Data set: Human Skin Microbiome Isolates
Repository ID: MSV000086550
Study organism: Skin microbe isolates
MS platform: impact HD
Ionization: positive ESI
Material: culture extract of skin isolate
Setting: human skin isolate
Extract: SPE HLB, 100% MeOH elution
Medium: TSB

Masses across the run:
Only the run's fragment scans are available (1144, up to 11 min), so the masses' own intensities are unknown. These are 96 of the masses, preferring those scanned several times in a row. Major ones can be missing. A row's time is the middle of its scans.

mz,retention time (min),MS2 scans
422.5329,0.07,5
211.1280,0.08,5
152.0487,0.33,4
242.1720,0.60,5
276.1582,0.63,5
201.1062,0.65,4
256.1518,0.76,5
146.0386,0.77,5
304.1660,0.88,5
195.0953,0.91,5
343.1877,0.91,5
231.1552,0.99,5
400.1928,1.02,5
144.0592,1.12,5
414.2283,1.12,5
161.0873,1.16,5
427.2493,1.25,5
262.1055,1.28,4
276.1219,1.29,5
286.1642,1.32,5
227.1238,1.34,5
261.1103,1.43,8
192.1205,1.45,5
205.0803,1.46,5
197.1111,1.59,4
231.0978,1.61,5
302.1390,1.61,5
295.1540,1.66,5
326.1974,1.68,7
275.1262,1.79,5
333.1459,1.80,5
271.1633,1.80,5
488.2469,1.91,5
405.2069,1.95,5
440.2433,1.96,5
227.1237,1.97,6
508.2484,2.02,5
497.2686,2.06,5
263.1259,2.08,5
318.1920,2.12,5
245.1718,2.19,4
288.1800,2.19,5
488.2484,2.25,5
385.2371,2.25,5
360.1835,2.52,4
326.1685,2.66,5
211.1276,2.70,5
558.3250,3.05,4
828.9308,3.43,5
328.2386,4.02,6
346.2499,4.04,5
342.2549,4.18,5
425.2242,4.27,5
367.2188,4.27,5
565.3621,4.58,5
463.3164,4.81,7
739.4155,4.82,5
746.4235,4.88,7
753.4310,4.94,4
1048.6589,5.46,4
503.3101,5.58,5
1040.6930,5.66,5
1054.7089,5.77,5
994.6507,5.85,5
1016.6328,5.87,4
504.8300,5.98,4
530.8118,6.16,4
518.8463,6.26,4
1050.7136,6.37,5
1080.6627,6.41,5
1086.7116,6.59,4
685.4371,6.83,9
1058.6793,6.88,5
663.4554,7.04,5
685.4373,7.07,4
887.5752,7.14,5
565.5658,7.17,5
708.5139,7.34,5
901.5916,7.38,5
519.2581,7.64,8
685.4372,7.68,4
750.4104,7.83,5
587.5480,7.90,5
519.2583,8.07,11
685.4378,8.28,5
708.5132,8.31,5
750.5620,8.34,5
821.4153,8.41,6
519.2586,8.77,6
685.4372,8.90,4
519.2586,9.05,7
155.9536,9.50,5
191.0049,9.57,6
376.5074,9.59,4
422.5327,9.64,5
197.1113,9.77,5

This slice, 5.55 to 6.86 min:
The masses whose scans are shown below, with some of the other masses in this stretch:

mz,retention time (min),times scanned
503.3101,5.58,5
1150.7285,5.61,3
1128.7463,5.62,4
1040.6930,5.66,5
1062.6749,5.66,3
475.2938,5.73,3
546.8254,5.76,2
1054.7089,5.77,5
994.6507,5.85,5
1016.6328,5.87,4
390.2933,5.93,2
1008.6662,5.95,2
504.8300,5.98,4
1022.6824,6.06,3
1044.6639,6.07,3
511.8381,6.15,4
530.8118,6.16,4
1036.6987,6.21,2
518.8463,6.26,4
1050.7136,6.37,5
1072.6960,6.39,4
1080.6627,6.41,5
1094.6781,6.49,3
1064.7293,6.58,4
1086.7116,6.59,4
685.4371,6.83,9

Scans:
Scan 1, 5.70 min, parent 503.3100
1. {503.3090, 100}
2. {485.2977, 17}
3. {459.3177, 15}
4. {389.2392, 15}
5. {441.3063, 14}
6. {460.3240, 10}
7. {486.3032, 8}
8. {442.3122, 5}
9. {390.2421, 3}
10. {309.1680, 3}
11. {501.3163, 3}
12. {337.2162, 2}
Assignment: Tentative composition C26H44N2NaO6+.

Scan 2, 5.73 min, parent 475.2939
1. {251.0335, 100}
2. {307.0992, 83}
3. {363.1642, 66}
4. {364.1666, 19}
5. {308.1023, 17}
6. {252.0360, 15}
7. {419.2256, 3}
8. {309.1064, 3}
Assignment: Tentative composition C26H35N8O+. This ion alone may not settle the call.

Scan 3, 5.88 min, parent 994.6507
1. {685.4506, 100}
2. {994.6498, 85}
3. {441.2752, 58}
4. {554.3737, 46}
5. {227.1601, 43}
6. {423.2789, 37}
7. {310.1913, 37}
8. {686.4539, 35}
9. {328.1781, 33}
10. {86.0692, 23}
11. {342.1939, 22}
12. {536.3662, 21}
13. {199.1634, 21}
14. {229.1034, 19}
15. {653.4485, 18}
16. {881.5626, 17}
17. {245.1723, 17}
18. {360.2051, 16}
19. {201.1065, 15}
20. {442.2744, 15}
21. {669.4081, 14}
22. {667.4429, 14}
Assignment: No annotation.

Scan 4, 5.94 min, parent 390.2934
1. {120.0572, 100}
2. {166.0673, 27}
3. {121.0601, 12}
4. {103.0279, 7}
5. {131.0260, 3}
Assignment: Candidate ion formulas, none certain: C25H41ClN+, score 0.10.

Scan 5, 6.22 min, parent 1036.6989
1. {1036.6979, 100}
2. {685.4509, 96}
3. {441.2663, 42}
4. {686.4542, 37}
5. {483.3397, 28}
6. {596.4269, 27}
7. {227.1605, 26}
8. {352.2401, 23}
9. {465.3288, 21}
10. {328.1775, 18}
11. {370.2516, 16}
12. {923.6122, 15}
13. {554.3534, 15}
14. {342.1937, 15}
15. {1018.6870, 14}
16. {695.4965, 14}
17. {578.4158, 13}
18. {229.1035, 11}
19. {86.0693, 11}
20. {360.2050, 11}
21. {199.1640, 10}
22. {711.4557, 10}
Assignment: Losses from the precursor: H2O to 1018.6870. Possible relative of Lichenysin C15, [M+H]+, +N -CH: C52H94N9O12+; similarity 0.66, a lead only.

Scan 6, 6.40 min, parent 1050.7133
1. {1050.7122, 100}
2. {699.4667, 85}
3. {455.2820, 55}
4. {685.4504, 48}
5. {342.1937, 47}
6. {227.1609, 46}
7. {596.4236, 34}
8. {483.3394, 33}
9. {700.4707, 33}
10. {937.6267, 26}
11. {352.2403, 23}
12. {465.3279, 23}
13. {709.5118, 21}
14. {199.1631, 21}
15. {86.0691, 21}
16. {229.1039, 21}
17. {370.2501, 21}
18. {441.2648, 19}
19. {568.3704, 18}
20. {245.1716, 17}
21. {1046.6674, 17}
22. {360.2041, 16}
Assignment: No confident match or formula.

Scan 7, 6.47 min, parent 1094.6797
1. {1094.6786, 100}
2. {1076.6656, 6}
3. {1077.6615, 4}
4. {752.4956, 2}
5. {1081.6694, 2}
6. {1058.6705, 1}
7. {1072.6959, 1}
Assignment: Tentative composition C58H92N7O13+. A better scan would help confirm this.
Assigned peaks:
1076.6656 C58H90N7O12+ (loss of H2O)
1081.6694 C57H91N7O13+•
1094.6786 C58H92N7O13+ (precursor)
Chance of each structure for C58H91N7O13 [M+H]+:
CNCC(CC(c1c[nH]cn1)C1NC(=O)C2(CCCC2)C1CC1C(O)C(OC2OCC(O)C(O)C2O)C(C)(CO)C2CCC3(C)C(CC=C4C5CC(C)(CO)CCC5(C(=O)O)C(CO)C(Cc5cnc[nH]5)C43C)C12C)C(N)O, p=11%
none of these, p=89%

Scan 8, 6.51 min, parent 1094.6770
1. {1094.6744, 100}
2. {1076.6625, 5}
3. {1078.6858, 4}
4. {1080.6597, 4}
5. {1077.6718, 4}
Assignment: Tentative composition C58H92N7O13+. A better scan would help confirm this.
Assigned peaks:
1076.6625 C58H90N7O12+ (loss of H2O)
1077.6718 C58H91N7O12+•
1080.6597 C57H90N7O13+ (loss of CH2)
1094.6744 C58H92N7O13+ (precursor)
Chance of each structure for C58H91N7O13 [M+H]+:
CNCC(CC(c1c[nH]cn1)C1NC(=O)C2(CCCC2)C1CC1C(O)C(OC2OCC(O)C(O)C2O)C(C)(CO)C2CCC3(C)C(CC=C4C5CC(C)(CO)CCC5(C(=O)O)C(CO)C(Cc5cnc[nH]5)C43C)C12C)C(N)O, p=11%
none of these, p=89%

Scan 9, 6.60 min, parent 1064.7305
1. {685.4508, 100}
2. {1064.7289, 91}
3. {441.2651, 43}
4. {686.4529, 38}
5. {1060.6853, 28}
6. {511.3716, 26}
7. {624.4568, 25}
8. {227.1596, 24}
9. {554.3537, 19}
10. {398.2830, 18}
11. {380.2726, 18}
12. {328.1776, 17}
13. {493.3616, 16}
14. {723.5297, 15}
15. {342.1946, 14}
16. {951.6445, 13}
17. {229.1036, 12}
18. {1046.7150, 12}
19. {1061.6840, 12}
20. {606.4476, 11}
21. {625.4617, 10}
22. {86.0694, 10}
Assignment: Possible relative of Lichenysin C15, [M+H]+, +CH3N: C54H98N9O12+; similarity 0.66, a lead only.

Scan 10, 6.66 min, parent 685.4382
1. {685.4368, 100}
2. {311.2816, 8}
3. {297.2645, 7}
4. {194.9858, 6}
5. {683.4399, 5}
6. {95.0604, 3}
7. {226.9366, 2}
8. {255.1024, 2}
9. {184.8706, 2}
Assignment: Tentative composition C42H63NaO4P+. A better scan would help confirm this.

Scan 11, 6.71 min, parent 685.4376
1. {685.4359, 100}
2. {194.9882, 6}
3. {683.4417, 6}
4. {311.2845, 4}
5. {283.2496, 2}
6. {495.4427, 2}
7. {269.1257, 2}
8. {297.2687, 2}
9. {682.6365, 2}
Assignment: Tentative composition C42H63NaO4P+. A better scan would help confirm this.

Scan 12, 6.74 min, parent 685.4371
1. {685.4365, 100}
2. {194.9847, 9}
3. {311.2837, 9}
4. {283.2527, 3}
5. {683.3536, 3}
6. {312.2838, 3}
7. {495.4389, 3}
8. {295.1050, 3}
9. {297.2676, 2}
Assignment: Tentative composition C42H63NaO4P+. This ion alone may not settle the call.

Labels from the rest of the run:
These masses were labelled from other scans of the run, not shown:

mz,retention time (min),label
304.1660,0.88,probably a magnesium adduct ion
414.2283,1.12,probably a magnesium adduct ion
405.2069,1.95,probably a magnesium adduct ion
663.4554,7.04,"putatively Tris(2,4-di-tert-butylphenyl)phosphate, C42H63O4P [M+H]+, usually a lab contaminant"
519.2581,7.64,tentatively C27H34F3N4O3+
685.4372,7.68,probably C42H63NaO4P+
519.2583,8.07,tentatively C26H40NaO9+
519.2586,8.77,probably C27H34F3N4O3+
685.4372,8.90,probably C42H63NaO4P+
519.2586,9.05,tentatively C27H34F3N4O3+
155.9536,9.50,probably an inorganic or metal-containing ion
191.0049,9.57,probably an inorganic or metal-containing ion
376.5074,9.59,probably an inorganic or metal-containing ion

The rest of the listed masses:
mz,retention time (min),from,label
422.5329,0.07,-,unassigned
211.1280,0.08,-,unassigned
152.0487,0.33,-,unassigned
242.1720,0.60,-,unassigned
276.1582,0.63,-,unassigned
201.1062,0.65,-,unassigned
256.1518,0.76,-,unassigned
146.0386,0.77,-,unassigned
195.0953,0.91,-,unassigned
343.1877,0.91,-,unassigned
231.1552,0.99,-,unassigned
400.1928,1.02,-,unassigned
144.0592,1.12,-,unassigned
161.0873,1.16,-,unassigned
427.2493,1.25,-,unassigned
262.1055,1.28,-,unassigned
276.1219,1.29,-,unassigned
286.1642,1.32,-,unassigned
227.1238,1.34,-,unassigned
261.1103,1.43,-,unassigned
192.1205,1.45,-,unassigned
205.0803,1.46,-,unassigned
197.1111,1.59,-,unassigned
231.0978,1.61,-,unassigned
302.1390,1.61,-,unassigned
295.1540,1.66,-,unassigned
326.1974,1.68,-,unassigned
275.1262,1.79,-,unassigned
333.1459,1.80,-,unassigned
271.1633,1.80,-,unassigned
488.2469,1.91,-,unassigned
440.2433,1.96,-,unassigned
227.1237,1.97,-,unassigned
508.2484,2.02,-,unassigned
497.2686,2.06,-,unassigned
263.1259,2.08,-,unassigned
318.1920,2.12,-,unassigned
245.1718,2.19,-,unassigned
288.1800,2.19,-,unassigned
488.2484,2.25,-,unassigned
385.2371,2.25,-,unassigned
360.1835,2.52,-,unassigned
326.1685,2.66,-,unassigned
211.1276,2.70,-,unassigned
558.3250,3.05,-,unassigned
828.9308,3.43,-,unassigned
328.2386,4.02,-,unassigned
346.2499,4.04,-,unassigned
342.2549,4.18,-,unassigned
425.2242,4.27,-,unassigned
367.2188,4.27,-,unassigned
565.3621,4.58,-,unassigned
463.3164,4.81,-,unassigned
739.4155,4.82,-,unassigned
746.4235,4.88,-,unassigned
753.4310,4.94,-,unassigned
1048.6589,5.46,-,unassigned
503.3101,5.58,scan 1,tentatively C26H44N2NaO6+
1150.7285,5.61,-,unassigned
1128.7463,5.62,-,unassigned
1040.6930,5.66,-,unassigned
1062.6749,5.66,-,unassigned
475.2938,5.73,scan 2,tentatively C26H35N8O+
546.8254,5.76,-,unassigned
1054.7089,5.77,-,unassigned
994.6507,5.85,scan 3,unassigned
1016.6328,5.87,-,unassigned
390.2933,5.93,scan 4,unassigned
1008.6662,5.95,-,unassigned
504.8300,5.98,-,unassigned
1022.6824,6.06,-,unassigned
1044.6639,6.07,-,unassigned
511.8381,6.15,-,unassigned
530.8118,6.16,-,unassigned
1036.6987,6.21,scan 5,unassigned
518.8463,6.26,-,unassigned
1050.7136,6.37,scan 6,unassigned
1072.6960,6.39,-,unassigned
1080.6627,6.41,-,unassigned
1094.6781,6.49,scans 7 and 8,tentatively C58H92N7O13+
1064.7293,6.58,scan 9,unassigned
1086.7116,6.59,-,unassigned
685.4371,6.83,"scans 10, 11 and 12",tentatively C42H63NaO4P+
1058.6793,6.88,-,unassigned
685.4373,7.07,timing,"probably [M+Na]+ of the molecule that gives 663.4554 (putatively Tris(2,4-di-tert-butylphenyl)phosphate), usually a lab contaminant"
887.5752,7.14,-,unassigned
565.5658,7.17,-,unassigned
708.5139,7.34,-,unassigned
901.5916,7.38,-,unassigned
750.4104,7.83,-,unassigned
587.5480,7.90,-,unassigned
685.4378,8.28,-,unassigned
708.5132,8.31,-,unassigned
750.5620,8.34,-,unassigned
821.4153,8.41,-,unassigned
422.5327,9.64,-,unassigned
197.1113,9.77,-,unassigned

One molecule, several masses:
- At 7.04 min, 2 masses probably come from one molecule, putatively Tris(2,4-di-tert-butylphenyl)phosphate (C42H63O4P), usually a lab contaminant: 663.4554 [M+H]+ and 685.4373 [M+Na]+.